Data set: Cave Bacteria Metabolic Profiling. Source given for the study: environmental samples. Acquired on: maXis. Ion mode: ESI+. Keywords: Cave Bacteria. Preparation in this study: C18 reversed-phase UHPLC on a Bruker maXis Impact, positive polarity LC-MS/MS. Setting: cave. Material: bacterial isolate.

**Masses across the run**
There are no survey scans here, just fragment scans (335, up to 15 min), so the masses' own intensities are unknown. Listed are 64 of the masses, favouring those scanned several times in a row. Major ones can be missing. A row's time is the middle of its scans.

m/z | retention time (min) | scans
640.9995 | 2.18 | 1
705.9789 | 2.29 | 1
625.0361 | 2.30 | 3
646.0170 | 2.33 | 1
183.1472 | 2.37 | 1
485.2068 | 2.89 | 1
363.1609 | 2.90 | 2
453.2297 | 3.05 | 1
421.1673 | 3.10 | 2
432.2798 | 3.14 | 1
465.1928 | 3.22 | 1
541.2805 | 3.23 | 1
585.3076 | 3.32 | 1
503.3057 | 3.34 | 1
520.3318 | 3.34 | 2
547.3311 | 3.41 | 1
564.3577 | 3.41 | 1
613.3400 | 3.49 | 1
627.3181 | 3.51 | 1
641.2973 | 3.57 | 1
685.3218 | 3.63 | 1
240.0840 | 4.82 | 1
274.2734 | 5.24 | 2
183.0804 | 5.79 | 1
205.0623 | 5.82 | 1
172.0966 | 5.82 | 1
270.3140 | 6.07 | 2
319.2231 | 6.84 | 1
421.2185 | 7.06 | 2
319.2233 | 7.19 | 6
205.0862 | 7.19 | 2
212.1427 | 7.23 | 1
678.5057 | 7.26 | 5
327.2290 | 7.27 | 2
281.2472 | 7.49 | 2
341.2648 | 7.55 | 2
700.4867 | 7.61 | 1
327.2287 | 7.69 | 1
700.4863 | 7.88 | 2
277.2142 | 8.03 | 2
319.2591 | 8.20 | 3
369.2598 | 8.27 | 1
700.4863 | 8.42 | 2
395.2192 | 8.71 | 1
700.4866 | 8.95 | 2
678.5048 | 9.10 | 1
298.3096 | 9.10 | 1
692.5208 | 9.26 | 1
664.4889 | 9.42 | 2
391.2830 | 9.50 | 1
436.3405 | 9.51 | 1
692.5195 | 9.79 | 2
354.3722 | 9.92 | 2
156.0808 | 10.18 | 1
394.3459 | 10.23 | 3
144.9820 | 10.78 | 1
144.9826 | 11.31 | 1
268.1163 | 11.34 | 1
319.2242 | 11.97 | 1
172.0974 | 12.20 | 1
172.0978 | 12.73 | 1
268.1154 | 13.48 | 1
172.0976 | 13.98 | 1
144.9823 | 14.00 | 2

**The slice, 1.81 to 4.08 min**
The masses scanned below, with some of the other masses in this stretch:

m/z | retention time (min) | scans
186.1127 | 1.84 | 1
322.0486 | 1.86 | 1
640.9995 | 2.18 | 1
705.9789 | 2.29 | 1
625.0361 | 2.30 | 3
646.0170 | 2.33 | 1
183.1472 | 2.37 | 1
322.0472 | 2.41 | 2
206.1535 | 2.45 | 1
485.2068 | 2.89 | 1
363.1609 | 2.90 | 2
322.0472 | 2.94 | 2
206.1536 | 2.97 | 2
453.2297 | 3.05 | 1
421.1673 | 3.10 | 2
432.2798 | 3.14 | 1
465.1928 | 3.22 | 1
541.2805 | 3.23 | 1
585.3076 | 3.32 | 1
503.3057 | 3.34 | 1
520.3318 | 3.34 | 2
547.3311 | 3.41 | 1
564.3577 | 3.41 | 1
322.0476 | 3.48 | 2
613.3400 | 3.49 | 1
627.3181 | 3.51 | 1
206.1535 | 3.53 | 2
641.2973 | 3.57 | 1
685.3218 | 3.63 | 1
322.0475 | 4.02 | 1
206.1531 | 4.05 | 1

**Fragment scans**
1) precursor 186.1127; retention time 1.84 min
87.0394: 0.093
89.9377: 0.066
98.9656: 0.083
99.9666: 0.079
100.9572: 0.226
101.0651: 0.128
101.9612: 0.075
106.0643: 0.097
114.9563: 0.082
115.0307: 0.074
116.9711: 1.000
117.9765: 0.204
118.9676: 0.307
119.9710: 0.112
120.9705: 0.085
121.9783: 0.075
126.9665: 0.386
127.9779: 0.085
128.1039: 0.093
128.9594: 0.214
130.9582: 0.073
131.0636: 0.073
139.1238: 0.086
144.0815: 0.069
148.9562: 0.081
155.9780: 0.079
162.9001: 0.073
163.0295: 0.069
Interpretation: Ion formula probably C9H16NO3+. This scan alone may not settle the call. Much of the strong signal is not assigned to this ion.

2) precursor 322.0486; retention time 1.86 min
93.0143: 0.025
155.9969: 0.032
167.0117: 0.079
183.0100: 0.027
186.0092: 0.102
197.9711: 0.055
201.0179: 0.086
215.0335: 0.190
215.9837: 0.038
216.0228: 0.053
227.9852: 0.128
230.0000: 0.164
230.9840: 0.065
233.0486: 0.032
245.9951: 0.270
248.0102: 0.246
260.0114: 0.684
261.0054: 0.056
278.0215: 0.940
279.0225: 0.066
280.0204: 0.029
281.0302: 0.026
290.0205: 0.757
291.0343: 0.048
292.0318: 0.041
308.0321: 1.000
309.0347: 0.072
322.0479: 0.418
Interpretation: Neutral losses: CH4O to 290.0205. Ranked ion formulas (unconfirmed): C13H12N3O5S+ 0.62. Top candidate: [M+H]+ of C13H11N3O5S. Assuming C13H12N3O5S+: fragment formulas: 308.0321 C12H10N3O5S+, 290.0205 C12H8N3O4S+, 278.0215 C11H8N3O4S+, 260.0114 C11H6N3O3S+, 248.0102 C10H6N3O3S+, 216.0228 C10H6N3OS+, 215.0335 C12H7O4+.

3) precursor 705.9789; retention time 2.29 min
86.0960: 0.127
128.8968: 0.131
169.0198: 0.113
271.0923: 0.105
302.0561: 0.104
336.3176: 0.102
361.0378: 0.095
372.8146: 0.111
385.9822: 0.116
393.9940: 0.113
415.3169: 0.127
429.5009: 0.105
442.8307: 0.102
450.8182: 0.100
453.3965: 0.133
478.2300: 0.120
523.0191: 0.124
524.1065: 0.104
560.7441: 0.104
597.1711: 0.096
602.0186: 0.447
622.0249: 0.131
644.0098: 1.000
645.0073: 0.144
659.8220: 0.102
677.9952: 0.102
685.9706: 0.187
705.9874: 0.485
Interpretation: Neutral losses: HF to 685.9706. By mass alone: 86.0960 C5H12N+.

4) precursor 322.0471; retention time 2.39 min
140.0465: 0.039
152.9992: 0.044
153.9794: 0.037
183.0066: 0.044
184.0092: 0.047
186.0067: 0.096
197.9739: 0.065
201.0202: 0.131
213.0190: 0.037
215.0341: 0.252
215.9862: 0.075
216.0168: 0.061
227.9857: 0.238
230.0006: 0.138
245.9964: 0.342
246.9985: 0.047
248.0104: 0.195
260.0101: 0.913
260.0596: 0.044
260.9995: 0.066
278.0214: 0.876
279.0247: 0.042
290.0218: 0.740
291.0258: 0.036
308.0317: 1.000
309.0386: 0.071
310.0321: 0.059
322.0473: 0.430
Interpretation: Neutral losses: CH4O to 290.0218. Ranked ion formulas (unconfirmed): C15H13ClNO5+ 0.09.

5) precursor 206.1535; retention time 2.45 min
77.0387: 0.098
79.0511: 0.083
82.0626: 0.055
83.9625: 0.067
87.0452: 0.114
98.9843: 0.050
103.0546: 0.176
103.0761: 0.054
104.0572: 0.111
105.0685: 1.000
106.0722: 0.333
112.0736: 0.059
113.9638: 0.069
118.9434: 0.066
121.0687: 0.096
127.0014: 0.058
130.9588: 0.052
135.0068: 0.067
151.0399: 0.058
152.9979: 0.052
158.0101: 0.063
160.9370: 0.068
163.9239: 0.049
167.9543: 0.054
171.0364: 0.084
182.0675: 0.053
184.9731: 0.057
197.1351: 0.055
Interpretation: Ion formula probably C13H20NO+. Confidence 0.81.
Peak assignments: 77.0387 C6H5+ loss of C7H15NO | 103.0546 C8H7+ loss of C5H13NO | 105.0685 C8H9+ loss of C5H11NO

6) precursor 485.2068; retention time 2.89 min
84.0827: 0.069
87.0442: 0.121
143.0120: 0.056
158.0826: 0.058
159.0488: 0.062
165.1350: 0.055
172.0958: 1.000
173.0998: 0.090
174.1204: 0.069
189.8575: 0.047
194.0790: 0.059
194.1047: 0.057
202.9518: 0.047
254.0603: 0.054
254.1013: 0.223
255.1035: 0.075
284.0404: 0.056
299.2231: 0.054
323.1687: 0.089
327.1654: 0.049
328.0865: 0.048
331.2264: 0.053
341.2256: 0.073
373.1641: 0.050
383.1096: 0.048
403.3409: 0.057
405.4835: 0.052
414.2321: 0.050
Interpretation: By mass alone: 87.0442 C4H7O2+, 84.0827 C5H10N+.

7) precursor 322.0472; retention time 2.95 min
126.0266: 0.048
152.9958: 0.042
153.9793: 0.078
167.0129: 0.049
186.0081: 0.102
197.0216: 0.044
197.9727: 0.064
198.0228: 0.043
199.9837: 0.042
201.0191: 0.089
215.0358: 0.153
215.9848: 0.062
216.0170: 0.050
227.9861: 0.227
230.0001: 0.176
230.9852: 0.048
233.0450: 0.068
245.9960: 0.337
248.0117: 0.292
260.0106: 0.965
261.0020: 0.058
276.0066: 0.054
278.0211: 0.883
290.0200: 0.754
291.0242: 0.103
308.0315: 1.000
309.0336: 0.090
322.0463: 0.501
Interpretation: Neutral losses: CH4O to 290.0200. Ranked ion formulas (unconfirmed): C15H13ClNO5+ 0.08.

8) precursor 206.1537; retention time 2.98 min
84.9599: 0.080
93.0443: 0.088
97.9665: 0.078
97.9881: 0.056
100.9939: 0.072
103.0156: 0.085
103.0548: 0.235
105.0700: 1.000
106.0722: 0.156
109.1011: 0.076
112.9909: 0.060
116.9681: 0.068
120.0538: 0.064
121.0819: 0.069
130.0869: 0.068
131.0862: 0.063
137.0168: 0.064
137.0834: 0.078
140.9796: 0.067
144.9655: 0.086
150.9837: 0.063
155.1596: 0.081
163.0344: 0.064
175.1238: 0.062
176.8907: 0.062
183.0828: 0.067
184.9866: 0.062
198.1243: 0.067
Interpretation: Ion formula probably C13H20NO+. Confidence 0.81.
Peak assignments: 103.0548 C8H7+ loss of C5H13NO | 105.0700 C8H9+ loss of C5H11NO | 109.1011 C8H13+ loss of C5H7NO | 131.0862 C10H11+ loss of C3H9NO

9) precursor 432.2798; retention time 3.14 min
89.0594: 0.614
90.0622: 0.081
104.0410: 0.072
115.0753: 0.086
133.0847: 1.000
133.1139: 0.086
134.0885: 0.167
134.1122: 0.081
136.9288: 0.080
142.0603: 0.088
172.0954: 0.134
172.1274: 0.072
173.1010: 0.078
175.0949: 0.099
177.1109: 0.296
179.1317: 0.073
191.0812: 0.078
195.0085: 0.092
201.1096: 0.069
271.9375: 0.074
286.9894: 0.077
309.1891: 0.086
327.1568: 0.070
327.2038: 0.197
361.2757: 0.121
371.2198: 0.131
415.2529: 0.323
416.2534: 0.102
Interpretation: Ion formula probably C18H42NO10+. Confidence 0.54.
Peak assignments: 89.0594 C4H9O2+ | 115.0753 C6H11O2+ | 133.0847 C6H13O3+ | 172.0954 C8H14NO3+ | 175.0949 C8H15O4+ | 177.1109 C8H17O4+ | 327.2038 C14H31O8+ loss of C4H11NO2 | 415.2529 C18H39O10+ loss of NH3

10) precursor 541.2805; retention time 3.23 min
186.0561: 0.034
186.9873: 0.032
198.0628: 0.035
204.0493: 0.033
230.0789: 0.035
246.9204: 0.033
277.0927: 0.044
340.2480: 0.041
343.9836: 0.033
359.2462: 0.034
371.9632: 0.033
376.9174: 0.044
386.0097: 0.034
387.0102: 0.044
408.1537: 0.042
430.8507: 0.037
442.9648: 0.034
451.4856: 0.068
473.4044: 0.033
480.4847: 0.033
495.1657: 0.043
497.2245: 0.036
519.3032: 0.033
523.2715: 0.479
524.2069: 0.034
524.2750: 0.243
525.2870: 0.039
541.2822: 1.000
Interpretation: Neutral losses: H2O to 523.2715. Ranked ion formulas (unconfirmed): C32H37N4O4+ 0.16.

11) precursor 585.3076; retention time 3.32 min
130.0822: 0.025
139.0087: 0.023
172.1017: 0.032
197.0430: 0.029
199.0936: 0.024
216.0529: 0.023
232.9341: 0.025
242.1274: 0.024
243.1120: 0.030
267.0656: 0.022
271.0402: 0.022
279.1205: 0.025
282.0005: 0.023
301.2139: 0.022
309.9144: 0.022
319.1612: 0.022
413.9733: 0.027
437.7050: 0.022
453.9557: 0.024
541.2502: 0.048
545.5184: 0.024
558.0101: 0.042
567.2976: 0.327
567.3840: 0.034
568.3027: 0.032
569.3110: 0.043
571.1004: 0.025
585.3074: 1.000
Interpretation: Neutral losses: H2O to 567.2976. Ranked ion formulas (unconfirmed): C28H50NaO9S+ 0.23; C34H41N4O5+ 0.12.

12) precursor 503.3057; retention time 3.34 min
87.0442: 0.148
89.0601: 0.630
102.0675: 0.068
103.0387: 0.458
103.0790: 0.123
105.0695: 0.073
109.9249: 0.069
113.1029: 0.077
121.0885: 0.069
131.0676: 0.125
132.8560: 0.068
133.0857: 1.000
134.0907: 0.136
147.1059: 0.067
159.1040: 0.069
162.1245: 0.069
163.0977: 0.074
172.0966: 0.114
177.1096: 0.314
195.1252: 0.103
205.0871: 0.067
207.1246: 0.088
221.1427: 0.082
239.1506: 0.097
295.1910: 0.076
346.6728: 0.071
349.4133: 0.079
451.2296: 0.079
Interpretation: Likely undecaethylene glycol, OCCOCCOCCOCCOCCOCCOCCOCCOCCOCCOCCO (C22H46O12, [M+H]+). Confidence 0.85.
Peak assignments: 87.0442 C4H7O2+ | 89.0601 C4H9O2+ (piece *CCOCCO) | 103.0387 C4H7O3+ | 105.0695 C8H9+ | 133.0857 C6H13O3+ (piece *CCOCCOCCO) | 163.0977 C7H15O4+ (piece *COCCOCCOCCO) | 205.0871 C12H13O3+ | 207.1246 C9H19O5+ (piece *COCCOCCOCCOCCO) | 239.1506 C10H23O6+ (piece *OCCOCCOCCOCCOCCO)
Ranked candidates for C22H46O12 [M+H]+: undecaethylene glycol, OCCOCCOCCOCCOCCOCCOCCOCCOCCOCCOCCO 0.85 | other 0.15

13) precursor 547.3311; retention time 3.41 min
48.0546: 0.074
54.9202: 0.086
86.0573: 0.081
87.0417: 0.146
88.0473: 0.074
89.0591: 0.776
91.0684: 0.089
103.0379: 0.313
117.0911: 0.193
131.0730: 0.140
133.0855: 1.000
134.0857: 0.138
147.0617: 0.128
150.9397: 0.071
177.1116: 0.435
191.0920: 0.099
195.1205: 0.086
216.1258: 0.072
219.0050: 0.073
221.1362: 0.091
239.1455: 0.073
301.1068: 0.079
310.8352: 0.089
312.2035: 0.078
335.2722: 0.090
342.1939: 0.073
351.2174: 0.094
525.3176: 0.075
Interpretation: Likely dodecaethylene glycol, OCCOCCOCCOCCOCCOCCOCCOCCOCCOCCOCCOCCO (C24H50O13, [M+H]+). Confidence 0.85. Class: Organooxygen compounds.
Peak assignments: 89.0591 C4H9O2+ (piece *CCOCCO) | 103.0379 C4H7O3+ | 117.0911 C6H13O2+ | 133.0855 C6H13O3+ (piece *CCOCCOCCO) | 177.1116 C8H17O4+ (piece *CCOCCOCCOCCO) | 191.0920 C8H15O5+ | 221.1362 C10H21O5+ (piece *CCOCCOCCOCCOCCO) | 239.1455 C17H19O+
Ranked candidates for C24H50O13 [M+H]+: dodecaethylene glycol, OCCOCCOCCOCCOCCOCCOCCOCCOCCOCCOCCOCCO 0.85 | OCCOCCOCCOCCOCCOCCCCOCCOCCOCCOCCOCCOO 0.05 | other 0.10

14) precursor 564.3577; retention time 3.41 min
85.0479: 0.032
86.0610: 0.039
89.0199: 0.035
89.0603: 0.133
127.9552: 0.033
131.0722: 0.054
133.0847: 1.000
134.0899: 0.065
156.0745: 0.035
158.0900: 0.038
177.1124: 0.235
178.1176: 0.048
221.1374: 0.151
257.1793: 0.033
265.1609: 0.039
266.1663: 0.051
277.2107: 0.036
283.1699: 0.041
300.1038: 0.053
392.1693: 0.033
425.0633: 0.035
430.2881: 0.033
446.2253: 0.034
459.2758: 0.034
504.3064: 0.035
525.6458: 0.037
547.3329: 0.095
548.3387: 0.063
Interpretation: Appears at about the same time as scan 13, and the two masses fit one molecule, C24H50O13, as [M+H]+ there and [M+NH4]+ here. Likely dodecaethylene glycol, OCCOCCOCCOCCOCCOCCOCCOCCOCCOCCOCCOCCO (C24H50O13, [M+NH4]+). Confidence 0.90. Class: Organooxygen compounds.
Peak assignments: 89.0603 C4H9O2+ (piece *CCOCCO) | 131.0722 C6H11O3+ | 133.0847 C6H13O3+ (piece *CCOCCOCCO) | 177.1124 C8H17O4+ (piece *CCOCCOCCOCCO) | 221.1374 C10H21O5+ (piece *CCOCCOCCOCCOCCO) | 283.1699 C19H23O2+ | 547.3329 C24H51O13+ loss of NH3
Ranked candidates for C24H50O13 [M+NH4]+: dodecaethylene glycol, OCCOCCOCCOCCOCCOCCOCCOCCOCCOCCOCCOCCO 0.90 | other 0.10

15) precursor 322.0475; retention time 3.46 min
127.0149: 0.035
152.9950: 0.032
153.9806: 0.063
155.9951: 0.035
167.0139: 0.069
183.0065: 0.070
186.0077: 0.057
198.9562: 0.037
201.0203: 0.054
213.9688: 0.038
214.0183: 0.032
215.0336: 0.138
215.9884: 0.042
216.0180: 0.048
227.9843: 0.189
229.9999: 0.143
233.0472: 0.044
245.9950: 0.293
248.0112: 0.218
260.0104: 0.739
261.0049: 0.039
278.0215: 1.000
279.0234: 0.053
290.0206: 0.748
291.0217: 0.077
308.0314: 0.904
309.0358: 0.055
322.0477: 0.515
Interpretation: Neutral losses: CH4O to 290.0206. Ranked ion formulas (unconfirmed): C13H12N3O5S+ 0.12.

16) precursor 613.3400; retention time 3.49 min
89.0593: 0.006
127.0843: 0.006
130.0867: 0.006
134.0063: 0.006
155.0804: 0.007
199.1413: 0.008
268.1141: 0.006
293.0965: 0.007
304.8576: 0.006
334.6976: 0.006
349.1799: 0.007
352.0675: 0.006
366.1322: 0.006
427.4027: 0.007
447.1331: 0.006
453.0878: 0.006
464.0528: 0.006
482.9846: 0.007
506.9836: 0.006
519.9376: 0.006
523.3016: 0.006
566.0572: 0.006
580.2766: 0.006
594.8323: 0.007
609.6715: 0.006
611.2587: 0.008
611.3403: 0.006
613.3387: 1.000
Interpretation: Ion formula probably C26H54NaO14+. Another ion of the same compound would help confirm this.

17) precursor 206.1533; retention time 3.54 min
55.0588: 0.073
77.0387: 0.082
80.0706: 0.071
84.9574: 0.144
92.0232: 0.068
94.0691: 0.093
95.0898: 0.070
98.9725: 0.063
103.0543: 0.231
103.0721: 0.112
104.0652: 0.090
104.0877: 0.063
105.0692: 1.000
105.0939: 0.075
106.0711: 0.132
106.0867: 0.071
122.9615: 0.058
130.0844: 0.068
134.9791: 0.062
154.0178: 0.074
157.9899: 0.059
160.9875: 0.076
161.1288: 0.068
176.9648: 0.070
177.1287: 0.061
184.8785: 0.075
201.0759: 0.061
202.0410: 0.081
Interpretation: Ion formula probably C13H20NO+. Confidence 0.80.
Peak assignments: 77.0387 C6H5+ loss of C7H15NO | 103.0543 C8H7+ loss of C5H13NO | 105.0692 C8H9+ loss of C5H11NO | 177.1287 C12H17O+ loss of CH3N

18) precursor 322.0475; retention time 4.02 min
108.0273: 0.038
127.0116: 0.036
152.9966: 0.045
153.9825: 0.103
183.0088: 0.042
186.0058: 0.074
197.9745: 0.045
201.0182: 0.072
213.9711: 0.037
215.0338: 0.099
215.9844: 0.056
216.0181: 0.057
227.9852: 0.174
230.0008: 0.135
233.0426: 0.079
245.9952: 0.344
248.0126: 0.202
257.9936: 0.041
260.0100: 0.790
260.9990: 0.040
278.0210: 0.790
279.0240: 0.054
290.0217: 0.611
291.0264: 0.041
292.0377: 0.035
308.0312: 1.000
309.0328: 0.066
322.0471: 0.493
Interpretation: Neutral losses: CH4O to 290.0217. Ranked ion formulas (unconfirmed): C13H12N3O5S+ 0.15; C15H13ClNO5+ 0.08.

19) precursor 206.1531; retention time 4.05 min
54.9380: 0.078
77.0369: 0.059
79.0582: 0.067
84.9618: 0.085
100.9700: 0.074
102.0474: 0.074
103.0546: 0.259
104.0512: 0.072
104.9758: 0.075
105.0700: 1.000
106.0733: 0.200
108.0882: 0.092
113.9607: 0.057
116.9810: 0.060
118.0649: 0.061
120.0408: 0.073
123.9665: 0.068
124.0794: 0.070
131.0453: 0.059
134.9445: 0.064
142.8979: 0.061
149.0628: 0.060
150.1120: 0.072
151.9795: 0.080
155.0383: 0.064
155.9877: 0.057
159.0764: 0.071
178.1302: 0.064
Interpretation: Ion formula probably C13H20NO+. Confidence 0.78.
Peak assignments: 77.0369 C6H5+ loss of C7H15NO | 103.0546 C8H7+ loss of C5H13NO | 104.0512 C7H6N+ loss of C6H14O | 105.0700 C8H9+ loss of C5H11NO | 118.0649 C8H8N+ loss of C5H12O

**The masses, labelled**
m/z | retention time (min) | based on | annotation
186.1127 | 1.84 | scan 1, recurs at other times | tentatively C9H16NO3+ (the spectrum may be mixed) (perhaps background, or a peak's tail)
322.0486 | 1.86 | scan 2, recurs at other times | unknown (perhaps background, or a peak's tail)
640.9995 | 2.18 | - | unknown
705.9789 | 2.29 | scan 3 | unknown
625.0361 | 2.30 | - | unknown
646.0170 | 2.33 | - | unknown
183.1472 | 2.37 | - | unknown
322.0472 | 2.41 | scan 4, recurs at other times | unknown (perhaps background, or a peak's tail)
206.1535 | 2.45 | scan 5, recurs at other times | tentatively C13H20NO+ (perhaps background, or a peak's tail)
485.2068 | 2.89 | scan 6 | unknown
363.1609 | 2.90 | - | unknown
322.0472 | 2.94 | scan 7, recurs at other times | unknown (perhaps background, or a peak's tail)
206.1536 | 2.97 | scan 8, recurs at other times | tentatively C13H20NO+ (perhaps background, or a peak's tail)
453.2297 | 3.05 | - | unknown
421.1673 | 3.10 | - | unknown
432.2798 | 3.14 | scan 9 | tentatively C18H42NO10+
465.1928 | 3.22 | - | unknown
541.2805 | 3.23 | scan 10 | unknown
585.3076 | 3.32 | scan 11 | unknown
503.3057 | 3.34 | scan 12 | likely undecaethylene glycol, C22H46O12 [M+H]+, usually a lab contaminant
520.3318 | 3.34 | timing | probably [M+NH4]+ of the molecule that gives 503.3057 (likely undecaethylene glycol), usually a lab contaminant
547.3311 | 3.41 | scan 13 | likely dodecaethylene glycol, C24H50O13 [M+H]+, usually a lab contaminant
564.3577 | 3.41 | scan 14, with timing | probably [M+NH4]+ of the molecule that gives 547.3311 (likely dodecaethylene glycol), usually a lab contaminant
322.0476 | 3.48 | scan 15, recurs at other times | unknown (perhaps background, or a peak's tail)
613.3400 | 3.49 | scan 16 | tentatively C26H54NaO14+
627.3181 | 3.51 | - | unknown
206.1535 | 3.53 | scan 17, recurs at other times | tentatively C13H20NO+ (perhaps background, or a peak's tail)
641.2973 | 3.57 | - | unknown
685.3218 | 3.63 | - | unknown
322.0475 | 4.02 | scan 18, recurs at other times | unknown (perhaps background, or a peak's tail)
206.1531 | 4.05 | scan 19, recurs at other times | tentatively C13H20NO+ (perhaps background, or a peak's tail)

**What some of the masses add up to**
- At 3.34 min, 2 masses probably come from one molecule, likely undecaethylene glycol (C22H46O12), usually a lab contaminant: 503.3057 [M+H]+ and 520.3318 [M+NH4]+.
- At 3.41 min, 2 masses probably come from one molecule, likely dodecaethylene glycol (C24H50O13), usually a lab contaminant: 547.3311 [M+H]+ and 564.3577 [M+NH4]+.